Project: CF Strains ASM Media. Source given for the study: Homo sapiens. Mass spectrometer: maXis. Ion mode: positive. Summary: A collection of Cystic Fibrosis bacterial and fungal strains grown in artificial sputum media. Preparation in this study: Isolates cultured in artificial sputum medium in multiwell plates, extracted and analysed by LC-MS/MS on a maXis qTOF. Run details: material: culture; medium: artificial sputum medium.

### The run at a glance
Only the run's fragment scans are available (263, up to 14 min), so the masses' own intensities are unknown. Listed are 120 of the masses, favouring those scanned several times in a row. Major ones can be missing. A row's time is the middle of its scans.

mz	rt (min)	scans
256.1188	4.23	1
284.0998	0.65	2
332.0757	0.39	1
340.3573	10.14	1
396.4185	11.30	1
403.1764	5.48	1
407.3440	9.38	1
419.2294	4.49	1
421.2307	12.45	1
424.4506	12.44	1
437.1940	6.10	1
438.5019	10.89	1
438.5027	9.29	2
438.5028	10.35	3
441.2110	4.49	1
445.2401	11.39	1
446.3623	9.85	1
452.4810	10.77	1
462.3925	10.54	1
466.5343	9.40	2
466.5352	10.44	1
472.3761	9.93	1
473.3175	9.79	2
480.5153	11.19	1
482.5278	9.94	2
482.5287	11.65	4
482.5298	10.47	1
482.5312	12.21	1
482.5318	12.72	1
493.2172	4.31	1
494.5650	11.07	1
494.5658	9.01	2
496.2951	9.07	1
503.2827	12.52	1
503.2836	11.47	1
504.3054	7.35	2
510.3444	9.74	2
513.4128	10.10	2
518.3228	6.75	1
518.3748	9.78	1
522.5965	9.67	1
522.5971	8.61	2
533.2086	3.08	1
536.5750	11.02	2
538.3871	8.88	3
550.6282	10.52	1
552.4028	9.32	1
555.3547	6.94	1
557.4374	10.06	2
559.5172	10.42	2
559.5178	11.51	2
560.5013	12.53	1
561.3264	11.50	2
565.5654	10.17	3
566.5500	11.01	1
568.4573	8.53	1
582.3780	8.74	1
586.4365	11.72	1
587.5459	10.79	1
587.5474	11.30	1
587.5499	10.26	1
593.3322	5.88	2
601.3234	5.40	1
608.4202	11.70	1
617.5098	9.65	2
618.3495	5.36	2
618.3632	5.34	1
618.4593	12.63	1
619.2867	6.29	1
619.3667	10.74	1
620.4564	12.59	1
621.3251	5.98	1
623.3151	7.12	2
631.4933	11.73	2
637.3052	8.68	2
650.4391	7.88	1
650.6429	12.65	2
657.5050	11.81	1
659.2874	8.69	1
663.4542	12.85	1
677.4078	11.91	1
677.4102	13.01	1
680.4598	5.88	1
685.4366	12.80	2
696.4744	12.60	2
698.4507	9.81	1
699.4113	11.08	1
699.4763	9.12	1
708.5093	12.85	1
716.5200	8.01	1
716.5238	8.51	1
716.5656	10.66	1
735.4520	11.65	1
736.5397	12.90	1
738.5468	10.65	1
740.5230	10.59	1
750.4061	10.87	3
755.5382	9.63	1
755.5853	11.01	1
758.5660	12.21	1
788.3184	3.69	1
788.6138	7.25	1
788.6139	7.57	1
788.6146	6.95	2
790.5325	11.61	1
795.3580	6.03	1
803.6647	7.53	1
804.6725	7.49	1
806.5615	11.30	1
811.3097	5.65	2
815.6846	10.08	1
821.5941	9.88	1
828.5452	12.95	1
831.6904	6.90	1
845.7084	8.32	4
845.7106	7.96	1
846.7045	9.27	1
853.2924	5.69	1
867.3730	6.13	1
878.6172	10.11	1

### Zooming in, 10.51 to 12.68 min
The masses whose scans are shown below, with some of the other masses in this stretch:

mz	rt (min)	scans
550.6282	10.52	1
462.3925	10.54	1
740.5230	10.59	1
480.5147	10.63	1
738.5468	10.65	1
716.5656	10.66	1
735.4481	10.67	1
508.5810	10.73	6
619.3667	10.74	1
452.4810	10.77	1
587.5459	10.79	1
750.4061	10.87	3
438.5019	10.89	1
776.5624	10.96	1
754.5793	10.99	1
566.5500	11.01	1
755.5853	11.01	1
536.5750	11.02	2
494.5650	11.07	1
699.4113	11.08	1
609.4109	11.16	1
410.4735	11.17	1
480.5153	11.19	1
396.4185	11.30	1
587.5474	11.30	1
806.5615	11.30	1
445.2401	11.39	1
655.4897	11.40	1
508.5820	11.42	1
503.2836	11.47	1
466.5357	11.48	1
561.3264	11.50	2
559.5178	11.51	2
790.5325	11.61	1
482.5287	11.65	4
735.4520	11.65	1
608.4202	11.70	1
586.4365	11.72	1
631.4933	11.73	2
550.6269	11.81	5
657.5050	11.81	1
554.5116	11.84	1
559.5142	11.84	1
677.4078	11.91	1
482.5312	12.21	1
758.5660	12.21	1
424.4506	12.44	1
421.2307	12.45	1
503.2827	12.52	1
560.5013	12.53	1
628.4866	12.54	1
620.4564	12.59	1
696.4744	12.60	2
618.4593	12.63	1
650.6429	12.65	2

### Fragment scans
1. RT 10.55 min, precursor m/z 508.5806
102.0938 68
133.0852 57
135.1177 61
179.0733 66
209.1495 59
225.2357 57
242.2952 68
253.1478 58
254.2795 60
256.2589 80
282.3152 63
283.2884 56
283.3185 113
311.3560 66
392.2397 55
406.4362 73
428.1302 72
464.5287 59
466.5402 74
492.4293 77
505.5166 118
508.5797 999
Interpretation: Ion formula probably C35H74N+. This scan alone may not settle the call.

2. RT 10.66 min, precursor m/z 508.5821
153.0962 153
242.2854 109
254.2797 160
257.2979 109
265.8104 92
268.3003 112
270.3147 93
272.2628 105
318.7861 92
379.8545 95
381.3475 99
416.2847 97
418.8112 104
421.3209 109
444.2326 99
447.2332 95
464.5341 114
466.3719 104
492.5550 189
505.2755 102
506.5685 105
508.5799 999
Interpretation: Assigned product ions: 268.3003 C18H38N+, 242.2854 C16H36N+. Ion formula probably C35H74N+.

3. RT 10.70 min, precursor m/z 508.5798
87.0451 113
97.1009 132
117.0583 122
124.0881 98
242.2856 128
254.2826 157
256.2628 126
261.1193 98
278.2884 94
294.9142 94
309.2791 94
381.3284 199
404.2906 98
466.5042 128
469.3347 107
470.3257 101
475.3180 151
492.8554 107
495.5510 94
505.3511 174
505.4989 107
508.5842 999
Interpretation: Ion formula probably C35H74N+. This scan alone may not settle the call.

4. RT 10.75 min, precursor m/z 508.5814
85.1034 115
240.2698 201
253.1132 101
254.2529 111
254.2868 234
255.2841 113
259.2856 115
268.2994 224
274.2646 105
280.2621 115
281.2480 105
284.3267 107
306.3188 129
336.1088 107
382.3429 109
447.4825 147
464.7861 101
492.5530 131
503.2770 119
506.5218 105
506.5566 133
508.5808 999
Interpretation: Peaks explained: 492.5530 C34H70N+, 268.2994 C18H38N+, 240.2698 C16H34N+. Ion formula probably C35H74N+. Some main peaks are unassigned, so the spectrum may be mixed.

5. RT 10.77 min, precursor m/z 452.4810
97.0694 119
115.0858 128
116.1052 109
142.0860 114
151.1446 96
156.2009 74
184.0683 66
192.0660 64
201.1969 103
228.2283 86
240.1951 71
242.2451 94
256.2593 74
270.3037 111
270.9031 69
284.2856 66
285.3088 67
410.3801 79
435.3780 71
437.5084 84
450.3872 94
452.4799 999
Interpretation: Ion formula probably C30H62NO+. This scan alone may not settle the call.

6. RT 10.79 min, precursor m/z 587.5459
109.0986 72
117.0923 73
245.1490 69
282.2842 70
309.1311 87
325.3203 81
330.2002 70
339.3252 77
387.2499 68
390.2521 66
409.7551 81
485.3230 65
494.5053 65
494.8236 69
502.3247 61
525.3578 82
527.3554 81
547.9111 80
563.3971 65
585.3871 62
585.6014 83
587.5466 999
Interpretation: Ion formula probably C36H72N2NaO2+. Another ion of the same compound would help confirm this.

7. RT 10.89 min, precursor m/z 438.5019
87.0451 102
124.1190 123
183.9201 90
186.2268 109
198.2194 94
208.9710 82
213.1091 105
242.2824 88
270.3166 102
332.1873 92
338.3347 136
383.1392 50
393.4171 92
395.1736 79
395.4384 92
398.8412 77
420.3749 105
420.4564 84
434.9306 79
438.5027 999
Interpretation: Ion formula probably C30H64N+. This scan alone may not settle the call.

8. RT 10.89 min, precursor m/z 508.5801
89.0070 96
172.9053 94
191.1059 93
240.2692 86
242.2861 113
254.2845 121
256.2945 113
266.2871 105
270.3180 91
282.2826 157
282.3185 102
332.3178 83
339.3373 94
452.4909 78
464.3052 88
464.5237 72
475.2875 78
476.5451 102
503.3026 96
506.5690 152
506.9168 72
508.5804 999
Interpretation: Ion formula probably C35H74N+. This scan alone may not settle the call.

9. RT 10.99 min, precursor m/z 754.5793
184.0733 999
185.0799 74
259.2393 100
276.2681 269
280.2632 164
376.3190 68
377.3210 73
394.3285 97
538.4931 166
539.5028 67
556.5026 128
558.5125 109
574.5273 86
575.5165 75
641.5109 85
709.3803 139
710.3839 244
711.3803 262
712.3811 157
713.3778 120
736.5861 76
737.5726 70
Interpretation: The ion is best explained as C43H81NO7P+.

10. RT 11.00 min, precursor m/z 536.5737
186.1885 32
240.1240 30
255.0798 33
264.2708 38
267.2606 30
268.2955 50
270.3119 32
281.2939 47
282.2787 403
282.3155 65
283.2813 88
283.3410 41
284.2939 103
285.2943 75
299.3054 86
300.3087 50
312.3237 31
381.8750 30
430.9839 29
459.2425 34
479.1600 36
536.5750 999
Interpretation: Ion formula probably C36H74NO+. The call may need more than this one scan. Estimated probability 0.59.
Ranked candidates for C36H73NO [M+H]+:
N-octadecyloctadecanamide, CCCCCCCCCCCCCCCCCCNC(=O)CCCCCCCCCCCCCCCCC: 0.35
none of these: 0.65

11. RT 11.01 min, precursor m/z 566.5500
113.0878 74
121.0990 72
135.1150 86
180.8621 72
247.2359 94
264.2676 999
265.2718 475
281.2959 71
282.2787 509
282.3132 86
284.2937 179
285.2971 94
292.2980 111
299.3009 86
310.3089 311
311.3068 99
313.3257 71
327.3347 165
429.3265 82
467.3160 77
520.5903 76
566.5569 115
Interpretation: Assigned product ions: 282.2787 C18H36NO+, 264.2676 C18H34N+. ceramide; Cer 18:1;O2/18:0; C36H71NO3; [M+H]+.

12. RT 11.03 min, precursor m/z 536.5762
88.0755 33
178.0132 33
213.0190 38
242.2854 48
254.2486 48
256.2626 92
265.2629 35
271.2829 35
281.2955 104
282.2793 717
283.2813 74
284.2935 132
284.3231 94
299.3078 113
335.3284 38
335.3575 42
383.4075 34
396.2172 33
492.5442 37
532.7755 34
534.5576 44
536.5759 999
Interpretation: Assigned ions: 284.2935 C18H38NO+, 282.2793 C18H36NO+, 256.2626 C16H34NO+, 254.2486 C16H32NO+, 242.2854 C16H36N+, 88.0755 C4H10NO+. Ion formula probably C36H74NO+. Estimated probability 0.58.
Ranked candidates for C36H73NO [M+H]+:
N-octadecyloctadecan-1-imine oxide, CCCCCCCCCCCCCCCCCC=[N+]([O-])CCCCCCCCCCCCCCCCCC: 0.10
N-octadecyloctadecanamide, CCCCCCCCCCCCCCCCCCNC(=O)CCCCCCCCCCCCCCCCC: 0.08
none of these: 0.82

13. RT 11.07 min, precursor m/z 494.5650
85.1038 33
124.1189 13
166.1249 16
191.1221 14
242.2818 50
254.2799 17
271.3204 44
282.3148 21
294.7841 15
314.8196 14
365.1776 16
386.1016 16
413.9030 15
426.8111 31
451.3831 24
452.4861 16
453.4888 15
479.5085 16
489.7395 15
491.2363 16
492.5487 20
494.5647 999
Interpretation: Ion formula probably C34H72N+.

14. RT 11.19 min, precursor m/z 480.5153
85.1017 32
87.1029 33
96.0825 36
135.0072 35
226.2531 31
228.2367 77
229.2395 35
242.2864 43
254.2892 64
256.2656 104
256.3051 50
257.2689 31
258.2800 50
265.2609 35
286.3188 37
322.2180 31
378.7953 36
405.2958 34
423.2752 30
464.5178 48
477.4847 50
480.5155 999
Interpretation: Ion formula probably C32H66NO+. This scan alone may not settle the call.

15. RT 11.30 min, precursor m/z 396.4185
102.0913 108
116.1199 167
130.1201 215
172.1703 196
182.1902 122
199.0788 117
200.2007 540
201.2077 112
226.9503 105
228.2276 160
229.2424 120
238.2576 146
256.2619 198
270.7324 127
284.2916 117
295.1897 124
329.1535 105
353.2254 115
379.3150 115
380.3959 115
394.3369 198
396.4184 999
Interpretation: Ion formula probably C26H54NO+.

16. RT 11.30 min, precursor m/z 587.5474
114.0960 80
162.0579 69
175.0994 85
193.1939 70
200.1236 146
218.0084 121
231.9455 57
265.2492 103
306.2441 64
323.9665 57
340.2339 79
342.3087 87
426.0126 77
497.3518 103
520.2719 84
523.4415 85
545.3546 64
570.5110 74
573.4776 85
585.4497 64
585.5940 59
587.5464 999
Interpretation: Ion formula probably C36H72N2NaO2+. Another ion of the same compound would help confirm this.

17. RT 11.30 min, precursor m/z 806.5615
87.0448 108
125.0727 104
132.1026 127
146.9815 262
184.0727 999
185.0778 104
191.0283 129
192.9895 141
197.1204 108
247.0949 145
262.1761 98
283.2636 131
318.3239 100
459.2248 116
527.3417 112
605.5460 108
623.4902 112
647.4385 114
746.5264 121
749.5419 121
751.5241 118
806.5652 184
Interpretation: Small ions: 87.0448 C4H7O2+.

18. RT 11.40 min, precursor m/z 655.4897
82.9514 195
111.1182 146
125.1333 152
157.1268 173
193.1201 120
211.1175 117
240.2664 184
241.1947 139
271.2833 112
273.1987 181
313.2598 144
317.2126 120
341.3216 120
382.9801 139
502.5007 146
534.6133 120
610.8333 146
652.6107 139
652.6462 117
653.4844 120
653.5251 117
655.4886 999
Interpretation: Ion formula probably C39H68NaO6+. The call may need more than this one scan. Some main peaks are unassigned, so the spectrum may be mixed.

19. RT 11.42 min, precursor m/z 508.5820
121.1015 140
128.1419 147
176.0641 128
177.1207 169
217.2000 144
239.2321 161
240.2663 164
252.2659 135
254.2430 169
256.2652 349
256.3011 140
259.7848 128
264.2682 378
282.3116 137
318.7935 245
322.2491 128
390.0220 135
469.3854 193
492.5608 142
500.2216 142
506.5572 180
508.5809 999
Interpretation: Ion formula probably C35H74N+. Some main peaks are unassigned, so the spectrum may be mixed.

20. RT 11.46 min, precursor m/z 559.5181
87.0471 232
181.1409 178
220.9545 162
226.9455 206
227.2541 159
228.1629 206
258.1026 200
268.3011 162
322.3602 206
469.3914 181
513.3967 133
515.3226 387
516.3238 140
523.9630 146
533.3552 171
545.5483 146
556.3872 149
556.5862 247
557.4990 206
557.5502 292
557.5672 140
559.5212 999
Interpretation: Ion formula probably C34H68N2NaO2+. Another ion of the same compound would help confirm this.

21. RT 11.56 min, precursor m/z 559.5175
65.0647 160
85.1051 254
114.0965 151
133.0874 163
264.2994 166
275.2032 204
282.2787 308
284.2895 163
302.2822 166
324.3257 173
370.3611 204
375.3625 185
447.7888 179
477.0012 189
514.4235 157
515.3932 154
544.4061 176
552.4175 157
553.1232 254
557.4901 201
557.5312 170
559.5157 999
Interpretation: Ion formula probably C34H68N2NaO2+. Another ion of the same compound would help confirm this. Some main peaks are unassigned, so the spectrum may be mixed.

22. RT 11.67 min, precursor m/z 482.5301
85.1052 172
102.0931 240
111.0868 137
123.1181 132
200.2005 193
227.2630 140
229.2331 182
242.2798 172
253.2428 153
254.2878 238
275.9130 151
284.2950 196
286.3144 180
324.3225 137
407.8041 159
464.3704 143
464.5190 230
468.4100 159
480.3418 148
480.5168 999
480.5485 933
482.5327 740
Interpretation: Neutral losses: H2O to 464.5190. Small ions: 123.1181 C9H15+.

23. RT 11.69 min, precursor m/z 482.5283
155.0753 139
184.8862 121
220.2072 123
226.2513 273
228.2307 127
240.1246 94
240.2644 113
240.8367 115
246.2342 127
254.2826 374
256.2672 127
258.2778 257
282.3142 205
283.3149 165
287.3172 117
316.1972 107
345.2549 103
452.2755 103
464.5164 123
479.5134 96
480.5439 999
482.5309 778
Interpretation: Neutral losses: H2O to 464.5164.

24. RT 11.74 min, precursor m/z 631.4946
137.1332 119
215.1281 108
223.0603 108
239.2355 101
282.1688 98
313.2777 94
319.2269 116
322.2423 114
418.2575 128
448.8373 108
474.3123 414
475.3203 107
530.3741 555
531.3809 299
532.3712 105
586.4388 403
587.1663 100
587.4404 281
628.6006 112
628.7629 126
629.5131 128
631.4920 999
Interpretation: Neutral losses: C2H7N to 586.4388. Small ions: 137.1332 C10H17+.

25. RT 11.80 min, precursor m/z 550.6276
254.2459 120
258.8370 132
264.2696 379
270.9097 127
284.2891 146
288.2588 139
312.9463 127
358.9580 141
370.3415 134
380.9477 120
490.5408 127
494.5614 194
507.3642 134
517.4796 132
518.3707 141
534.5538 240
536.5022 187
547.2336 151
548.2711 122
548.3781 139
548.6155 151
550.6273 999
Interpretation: Ion formula probably C38H80N+. Some main peaks are unassigned, so the spectrum may be mixed.

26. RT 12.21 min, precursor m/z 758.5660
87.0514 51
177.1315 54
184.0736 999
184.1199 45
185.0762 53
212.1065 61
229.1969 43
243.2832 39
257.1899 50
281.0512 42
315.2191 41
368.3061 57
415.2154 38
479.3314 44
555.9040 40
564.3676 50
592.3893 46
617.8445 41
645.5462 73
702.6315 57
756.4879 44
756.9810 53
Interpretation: Level 3: PC 34:2 | C42H80NO8P | [M+H]+. Sum composition; the individual chains are not resolved.

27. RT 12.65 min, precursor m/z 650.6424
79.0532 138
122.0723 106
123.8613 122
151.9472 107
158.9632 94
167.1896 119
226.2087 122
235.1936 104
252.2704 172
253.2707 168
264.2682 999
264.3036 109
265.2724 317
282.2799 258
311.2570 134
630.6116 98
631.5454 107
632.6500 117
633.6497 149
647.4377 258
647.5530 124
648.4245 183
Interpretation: Cer 18:1;O2/24:0, C42H83NO3, [M+H]+; ceramide by its class-specific fragments.

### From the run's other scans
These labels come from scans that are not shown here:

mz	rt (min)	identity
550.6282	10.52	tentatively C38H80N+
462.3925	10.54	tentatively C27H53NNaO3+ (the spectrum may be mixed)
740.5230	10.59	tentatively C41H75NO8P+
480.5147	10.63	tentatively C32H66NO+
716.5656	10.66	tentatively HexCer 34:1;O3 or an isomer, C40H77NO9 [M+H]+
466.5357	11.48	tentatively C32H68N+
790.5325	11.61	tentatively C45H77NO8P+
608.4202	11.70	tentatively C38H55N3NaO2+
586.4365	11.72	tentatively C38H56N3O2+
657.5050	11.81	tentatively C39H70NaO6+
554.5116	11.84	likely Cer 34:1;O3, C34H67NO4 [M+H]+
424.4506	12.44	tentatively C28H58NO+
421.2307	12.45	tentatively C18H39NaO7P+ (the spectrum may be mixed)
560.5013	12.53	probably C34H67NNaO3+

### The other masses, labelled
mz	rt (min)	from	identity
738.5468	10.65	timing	probably [M+Na]+ of the molecule that gives 716.5656 (tentatively HexCer 34:1;O3 or an isomer)
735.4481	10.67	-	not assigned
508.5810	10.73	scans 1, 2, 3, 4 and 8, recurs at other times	tentatively C35H74N+ (perhaps background, or a peak's tail)
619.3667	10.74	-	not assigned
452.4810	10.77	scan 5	tentatively C30H62NO+
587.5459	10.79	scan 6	tentatively C36H72N2NaO2+
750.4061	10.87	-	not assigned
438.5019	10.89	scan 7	tentatively C30H64N+
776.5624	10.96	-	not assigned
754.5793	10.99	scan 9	C43H81NO7P+
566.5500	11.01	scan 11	Cer 18:1;O2/18:0, C36H71NO3 [M+H]+
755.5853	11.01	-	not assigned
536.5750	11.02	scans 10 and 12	tentatively C36H74NO+
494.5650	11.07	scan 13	tentatively C34H72N+
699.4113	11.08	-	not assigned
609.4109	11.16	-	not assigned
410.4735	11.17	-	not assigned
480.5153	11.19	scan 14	tentatively C32H66NO+
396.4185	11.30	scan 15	tentatively C26H54NO+
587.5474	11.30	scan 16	tentatively C36H72N2NaO2+
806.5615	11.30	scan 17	not assigned
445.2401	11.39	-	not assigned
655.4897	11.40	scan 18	tentatively C39H68NaO6+ (the spectrum may be mixed)
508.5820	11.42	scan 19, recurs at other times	tentatively C35H74N+ (the spectrum may be mixed) (perhaps background, or a peak's tail)
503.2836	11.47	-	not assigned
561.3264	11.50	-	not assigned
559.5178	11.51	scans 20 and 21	tentatively C34H68N2NaO2+
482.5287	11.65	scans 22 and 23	not assigned
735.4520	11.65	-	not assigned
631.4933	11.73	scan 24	not assigned
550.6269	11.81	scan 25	tentatively C38H80N+ (the spectrum may be mixed)
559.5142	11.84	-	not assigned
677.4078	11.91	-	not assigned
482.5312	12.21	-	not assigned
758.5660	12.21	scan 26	PC 34:2, C42H80NO8P [M+H]+
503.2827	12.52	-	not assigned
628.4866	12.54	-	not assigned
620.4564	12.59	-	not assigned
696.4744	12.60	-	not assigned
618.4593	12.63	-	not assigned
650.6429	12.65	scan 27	Cer 18:1;O2/24:0, C42H83NO3 [M+H]+

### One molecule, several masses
- At 10.66 min, 2 masses probably come from one molecule, tentatively HexCer 34:1;O3 or an isomer (C40H77NO9): 716.5656 [M+H]+ and 738.5468 [M+Na]+.